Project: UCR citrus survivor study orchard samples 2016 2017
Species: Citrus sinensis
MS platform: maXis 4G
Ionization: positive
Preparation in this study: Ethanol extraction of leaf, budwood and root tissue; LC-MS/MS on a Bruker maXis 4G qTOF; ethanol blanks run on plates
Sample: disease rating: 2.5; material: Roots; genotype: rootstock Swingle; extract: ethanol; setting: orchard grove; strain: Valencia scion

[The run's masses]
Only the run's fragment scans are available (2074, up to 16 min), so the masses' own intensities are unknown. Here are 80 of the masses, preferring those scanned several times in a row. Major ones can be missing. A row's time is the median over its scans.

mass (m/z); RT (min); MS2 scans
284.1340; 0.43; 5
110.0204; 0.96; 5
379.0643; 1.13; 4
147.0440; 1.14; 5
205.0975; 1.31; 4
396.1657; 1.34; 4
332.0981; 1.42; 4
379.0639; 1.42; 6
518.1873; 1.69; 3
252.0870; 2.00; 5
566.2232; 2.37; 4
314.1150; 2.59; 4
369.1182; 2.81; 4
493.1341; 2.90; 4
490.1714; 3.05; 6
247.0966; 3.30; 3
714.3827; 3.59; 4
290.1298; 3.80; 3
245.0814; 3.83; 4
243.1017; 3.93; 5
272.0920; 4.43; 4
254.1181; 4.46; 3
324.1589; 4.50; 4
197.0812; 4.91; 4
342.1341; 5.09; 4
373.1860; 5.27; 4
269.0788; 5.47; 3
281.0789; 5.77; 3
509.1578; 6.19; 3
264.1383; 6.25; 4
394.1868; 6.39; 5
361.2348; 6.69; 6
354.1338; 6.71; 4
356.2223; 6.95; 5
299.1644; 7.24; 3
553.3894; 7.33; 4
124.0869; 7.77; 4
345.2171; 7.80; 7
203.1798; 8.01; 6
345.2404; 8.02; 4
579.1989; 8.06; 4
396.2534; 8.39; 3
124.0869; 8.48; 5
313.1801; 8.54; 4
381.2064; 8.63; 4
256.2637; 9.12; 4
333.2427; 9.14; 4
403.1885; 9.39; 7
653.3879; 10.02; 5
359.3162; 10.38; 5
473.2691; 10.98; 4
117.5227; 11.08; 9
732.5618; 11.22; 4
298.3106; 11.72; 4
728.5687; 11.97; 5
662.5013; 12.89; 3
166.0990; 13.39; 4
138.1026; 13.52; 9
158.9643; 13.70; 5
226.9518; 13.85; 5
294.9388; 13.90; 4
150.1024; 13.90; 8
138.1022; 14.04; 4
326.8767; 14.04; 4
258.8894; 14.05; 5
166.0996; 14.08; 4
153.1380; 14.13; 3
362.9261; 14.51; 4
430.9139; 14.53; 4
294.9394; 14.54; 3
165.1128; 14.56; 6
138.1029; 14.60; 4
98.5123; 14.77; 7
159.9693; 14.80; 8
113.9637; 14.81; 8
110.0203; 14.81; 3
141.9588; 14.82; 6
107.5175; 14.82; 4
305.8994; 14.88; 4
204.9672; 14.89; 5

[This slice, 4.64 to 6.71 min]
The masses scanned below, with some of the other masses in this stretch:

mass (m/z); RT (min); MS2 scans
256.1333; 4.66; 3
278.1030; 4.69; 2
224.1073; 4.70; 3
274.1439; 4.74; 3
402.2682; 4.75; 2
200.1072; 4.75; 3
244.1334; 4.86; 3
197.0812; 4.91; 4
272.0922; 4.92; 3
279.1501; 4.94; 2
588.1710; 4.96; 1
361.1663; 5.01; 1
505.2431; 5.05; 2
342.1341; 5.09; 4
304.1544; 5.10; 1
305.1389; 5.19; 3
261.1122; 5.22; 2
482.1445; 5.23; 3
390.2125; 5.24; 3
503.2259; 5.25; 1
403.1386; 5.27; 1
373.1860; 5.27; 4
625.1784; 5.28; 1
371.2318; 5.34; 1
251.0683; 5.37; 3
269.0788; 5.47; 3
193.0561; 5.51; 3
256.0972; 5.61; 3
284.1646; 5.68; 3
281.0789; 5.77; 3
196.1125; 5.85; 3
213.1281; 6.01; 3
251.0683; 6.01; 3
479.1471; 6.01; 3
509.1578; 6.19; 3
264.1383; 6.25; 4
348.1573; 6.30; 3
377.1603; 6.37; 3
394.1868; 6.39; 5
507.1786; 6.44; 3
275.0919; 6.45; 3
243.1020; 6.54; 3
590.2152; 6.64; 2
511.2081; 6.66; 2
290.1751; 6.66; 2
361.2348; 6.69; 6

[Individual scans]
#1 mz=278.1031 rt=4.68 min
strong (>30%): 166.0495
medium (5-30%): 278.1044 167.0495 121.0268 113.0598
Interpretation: Best ion formula, uncertain: C14H16NO5+. A better scan would help confirm this.
Peaks: 113.0598 C6H9O2+; 166.0495 C8H8NO3+; 167.0495 C12H7O+; 278.1044 C14H16NO5+ precursor

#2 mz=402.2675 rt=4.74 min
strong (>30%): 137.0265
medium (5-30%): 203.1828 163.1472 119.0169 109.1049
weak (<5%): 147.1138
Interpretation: Candidate ion formulas, none certain: C21H40NO4S+ 0.51. If right, neutral C21H39NO4S, [M+H]+. Under C21H40NO4S+: assigned product ions: 203.1828 C12H27S+, 163.1472 C12H19+, 137.0265 C4H9O3S+, 119.0169 C4H7O2S+.

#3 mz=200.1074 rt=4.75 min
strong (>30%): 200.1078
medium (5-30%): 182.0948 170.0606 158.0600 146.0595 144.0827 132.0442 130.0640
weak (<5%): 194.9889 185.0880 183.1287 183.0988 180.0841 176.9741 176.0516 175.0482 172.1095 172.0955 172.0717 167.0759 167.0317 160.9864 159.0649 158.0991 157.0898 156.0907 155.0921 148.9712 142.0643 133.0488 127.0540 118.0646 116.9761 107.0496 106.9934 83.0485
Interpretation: Ion formula C13H14NO+; adduct and structure open. A better scan would help confirm this.
Peaks: 83.0485 C5H7O+; 107.0496 C7H7O+ (loss of C6H7N); 118.0646 C8H8N+ (loss of C5H6O); 127.0540 C10H7+ (loss of C3H7NO); 130.0640 C9H8N+ (loss of C4H6O); 132.0442 C8H6NO+ (loss of C5H8); 142.0643 C10H8N+ (loss of C3H6O); 146.0595 C9H8NO+ (loss of C4H6); 158.0600 C10H8NO+ (loss of C3H6); 170.0606 C11H8NO+ (loss of C2H6); 200.1078 C13H14NO+ precursor
Chance of each structure for C13H13NO [M+H]+: 12% 1,2,3,4-Tetrahydro-acridin-9-ol, Oc1c2c(nc3ccccc13)CCCC2; 4% 3-(3'-Methyl-2'-butenylidene)-2-indolinone, CC(C)=CC=C1C(=O)Nc2ccccc21; 84% none of these

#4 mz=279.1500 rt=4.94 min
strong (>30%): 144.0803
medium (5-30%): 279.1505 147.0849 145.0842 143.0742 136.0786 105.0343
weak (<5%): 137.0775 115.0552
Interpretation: [M+H]+ of C18H18N2O; best candidate, uncertain: N-[2-(1H-indol-3-yl)ethyl]-N-methylbenzamide, CN(CCc1c[nH]c2ccccc12)C(=O)c1ccccc1.
Peaks: 105.0343 C7H5O+; 115.0552 C9H7+; 144.0803 C10H10N+; 279.1505 C18H19N2O+ precursor
Chance of each structure for C18H18N2O [M+H]+: 64% N-[2-(1H-indol-3-yl)ethyl]-N-methylbenzamide, CN(CCc1c[nH]c2ccccc12)C(=O)c1ccccc1; 36% none of these

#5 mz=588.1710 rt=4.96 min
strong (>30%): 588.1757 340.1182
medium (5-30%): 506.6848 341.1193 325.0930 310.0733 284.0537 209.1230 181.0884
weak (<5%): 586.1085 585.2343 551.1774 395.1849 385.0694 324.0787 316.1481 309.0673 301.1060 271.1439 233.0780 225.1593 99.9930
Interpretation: Best ion formula, uncertain: C28H30NO13+.
Peaks: 301.1060 C17H17O5+; 310.0733 C17H12NO5+; 324.0787 C7H18NO13+; 325.0930 C15H17O8+; 340.1182 C19H18NO5+; 395.1849 C24H27O5+; 588.1757 C28H30NO13+ precursor

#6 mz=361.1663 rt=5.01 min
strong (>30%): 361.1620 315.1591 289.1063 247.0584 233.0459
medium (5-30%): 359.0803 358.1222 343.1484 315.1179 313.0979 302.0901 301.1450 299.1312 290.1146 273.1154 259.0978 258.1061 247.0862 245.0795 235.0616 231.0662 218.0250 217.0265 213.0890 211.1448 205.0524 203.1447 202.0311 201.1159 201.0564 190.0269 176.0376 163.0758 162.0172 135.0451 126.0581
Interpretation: Ion C20H25O6+, likely [M+H]+ of C20H24O6; structure open.
Peaks: 135.0451 C8H7O2+; 163.0758 C10H11O2+; 201.0564 C12H9O3+; 203.1447 C14H19O+; 231.0662 C13H11O4+; 233.0459 C12H9O5+; 235.0616 C12H11O5+; 245.0795 C14H13O4+; 247.0584 C13H11O5+; 259.0978 C15H15O4+; 289.1063 C16H17O5+ (loss of C4H8O); 301.1450 C18H21O4+ (loss of C2H4O2); 315.1591 C19H23O4+ (loss of CH2O2); 361.1620 C20H25O6+ precursor

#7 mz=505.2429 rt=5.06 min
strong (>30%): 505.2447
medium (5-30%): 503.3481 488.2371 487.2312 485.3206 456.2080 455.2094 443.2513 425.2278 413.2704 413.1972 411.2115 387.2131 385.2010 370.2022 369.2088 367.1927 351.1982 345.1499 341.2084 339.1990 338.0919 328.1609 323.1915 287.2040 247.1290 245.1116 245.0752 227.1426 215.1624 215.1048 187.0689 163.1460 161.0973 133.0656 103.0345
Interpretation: Best ion formula, uncertain: C27H37O9+.

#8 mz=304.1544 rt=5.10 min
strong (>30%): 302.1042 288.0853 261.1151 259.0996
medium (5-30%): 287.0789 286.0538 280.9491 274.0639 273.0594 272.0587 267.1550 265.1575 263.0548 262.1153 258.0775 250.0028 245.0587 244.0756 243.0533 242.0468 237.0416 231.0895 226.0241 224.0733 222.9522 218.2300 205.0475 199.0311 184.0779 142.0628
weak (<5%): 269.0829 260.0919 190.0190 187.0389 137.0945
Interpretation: Best ion formula, uncertain: C17H22NO4+. A better scan would help confirm this. Much of the strong signal is not assigned to this ion.

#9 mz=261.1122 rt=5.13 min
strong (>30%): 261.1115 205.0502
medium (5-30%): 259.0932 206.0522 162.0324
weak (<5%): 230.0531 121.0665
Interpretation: Ion C15H17O4+, likely [M+H]+ of C15H16O4; structure open. A better scan would help confirm this.
Peaks: 205.0502 C11H9O4+ (loss of C4H8); 261.1115 C15H17O4+ precursor

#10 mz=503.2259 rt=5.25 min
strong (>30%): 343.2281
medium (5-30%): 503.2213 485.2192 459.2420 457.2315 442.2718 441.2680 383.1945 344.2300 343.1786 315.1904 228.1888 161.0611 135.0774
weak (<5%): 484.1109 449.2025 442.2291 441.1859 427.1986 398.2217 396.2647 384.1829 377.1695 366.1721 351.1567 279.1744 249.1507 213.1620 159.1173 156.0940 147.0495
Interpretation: Best ion formula, uncertain: C27H35O9+. A better scan would help confirm this.
Peaks: 159.1173 C12H15+; 161.0611 C10H9O2+; 249.1507 C15H21O3+; 279.1744 C20H23O+; 343.1786 C17H27O7+; 343.2281 C22H31O3+; 351.1567 C22H23O4+; 427.1986 C21H31O9+ (loss of C6H4); 459.2420 C26H35O7+ (loss of CO2); 485.2192 C27H33O8+ (loss of H2O)
Chance of each structure for C27H34O9 [M+H]+: 8% Cyclocalamin, COC(=O)CC1OC(C)(C)C2C(=O)C(O)C3(C)C(CCC4(C)C(c5ccoc5)OC(=O)C5OC543)C12C; 5% Isocyclocalamin, COC(=O)CC1OC(C)(C)C2C(O)C(=O)C3(C)C(CCC4(C)C(c5ccoc5)OC(=O)C5OC543)C12C; 4% COC(=O)CC1OC(C)(C)C2CC(=O)C3(C)C(C(O)CC4(C)C(c5ccoc5)OC(=O)C5OC543)C12C; 83% none of these

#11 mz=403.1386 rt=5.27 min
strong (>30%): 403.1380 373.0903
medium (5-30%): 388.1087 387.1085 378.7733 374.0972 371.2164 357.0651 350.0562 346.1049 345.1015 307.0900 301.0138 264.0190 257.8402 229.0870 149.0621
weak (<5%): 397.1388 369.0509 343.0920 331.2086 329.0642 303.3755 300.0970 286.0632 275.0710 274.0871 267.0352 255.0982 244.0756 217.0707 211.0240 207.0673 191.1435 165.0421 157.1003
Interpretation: Best ion formula, uncertain: C21H23O8+.

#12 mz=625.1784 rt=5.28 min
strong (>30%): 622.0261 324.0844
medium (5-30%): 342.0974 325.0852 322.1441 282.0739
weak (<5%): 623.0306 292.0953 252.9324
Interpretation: Ion formula C32H30N2NaO10+; adduct and structure open. A better scan would help confirm this.
Peaks: 282.0739 C14H13NNaO4+

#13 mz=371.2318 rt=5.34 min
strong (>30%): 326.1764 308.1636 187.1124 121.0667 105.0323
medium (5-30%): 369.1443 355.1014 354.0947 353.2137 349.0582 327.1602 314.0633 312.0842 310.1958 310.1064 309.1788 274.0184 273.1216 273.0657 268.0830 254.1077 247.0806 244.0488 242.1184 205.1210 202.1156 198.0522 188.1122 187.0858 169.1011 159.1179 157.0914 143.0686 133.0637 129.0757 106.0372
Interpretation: Best ion formula, uncertain: C22H31N2O3+. A better scan would help confirm this.
Peaks: 105.0323 C7H5O+; 133.0637 C9H9O+; 159.1179 C12H15+; 169.1011 C13H13+; 187.0858 C11H11N2O+; 187.1124 C13H15O+; 205.1210 C13H17O2+; 242.1184 C15H16NO2+; 273.1216 C15H17N2O3+ (loss of C7H14); 308.1636 C20H22NO2+; 326.1764 C20H24NO3+ (loss of C2H7N)

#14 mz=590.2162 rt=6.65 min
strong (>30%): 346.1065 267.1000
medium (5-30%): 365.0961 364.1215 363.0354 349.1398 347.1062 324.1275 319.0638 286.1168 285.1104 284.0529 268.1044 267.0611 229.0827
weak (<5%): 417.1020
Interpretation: Best ion formula, uncertain: C34H33NNaO7+.
Peaks: 229.0827 C12H14NaO3+; 267.0611 C14H12NaO4+; 284.0529 C13H11NNaO5+; 349.1398 C20H22NaO4+; 364.1215 C21H18NO5+; 365.0961 C26H14NaO+

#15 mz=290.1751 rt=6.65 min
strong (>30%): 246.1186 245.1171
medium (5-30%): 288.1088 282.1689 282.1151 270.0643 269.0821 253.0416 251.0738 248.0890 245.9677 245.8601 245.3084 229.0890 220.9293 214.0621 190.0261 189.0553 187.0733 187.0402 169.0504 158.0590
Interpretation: Ion formula C17H24NO3+; adduct and structure open. A better scan would help confirm this.
Peaks: 158.0590 C10H8NO+; 189.0553 C11H9O3+; 245.1171 C15H17O3+ (loss of C2H7N)

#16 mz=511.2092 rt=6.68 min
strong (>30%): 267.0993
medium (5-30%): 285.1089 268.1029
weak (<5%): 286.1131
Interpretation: Best ion formula, uncertain: C30H32NaO6+.
Peaks: 267.0993 C15H16NaO3+; 285.1089 C15H18NaO4+

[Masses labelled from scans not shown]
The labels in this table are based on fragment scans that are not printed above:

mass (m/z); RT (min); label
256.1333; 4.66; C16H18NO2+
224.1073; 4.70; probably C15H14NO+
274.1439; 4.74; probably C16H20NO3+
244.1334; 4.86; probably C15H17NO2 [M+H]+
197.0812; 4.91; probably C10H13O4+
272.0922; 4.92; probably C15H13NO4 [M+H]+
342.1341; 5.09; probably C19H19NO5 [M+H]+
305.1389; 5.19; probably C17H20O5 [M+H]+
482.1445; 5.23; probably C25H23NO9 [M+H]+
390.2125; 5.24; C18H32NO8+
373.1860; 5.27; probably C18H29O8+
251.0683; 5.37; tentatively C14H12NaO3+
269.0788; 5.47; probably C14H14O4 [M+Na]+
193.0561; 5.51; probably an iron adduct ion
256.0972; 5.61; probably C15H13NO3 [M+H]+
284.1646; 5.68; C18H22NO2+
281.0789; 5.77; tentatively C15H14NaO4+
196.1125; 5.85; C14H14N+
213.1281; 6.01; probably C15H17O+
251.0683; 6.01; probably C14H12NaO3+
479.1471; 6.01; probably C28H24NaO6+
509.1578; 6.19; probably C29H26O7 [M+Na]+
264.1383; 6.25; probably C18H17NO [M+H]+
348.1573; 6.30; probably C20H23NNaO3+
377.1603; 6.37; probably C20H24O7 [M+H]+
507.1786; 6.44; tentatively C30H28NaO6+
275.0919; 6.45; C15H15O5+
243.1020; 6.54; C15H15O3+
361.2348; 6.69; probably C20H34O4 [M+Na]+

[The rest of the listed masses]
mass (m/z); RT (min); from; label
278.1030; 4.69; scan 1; tentatively C14H16NO5+
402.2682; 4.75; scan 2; unknown
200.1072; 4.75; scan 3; probably C13H14NO+
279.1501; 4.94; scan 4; tentatively N-[2-(1H-indol-3-yl)ethyl]-N-methylbenzamide, C18H18N2O [M+H]+
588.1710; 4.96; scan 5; tentatively C28H30NO13+
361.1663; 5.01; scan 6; probably C20H24O6 [M+H]+
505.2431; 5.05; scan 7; tentatively C27H37O9+
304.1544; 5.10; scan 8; tentatively C17H22NO4+ (the spectrum may be mixed)
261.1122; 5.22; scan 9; probably C15H16O4 [M+H]+
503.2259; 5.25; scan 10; tentatively C27H35O9+
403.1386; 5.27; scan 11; tentatively C21H23O8+
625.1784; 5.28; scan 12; probably C32H30N2NaO10+
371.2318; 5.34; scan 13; tentatively C22H31N2O3+
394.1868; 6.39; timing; probably [M+NH4]+ of the molecule that gives 377.1603 (C20H24O7)
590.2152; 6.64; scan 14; tentatively C34H33NNaO7+
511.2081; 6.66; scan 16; tentatively C30H32NaO6+
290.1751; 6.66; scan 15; probably C17H24NO3+

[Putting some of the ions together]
- At 6.37 min, 2 masses probably come from one molecule, C20H24O7: 377.1603 [M+H]+ and 394.1868 [M+NH4]+.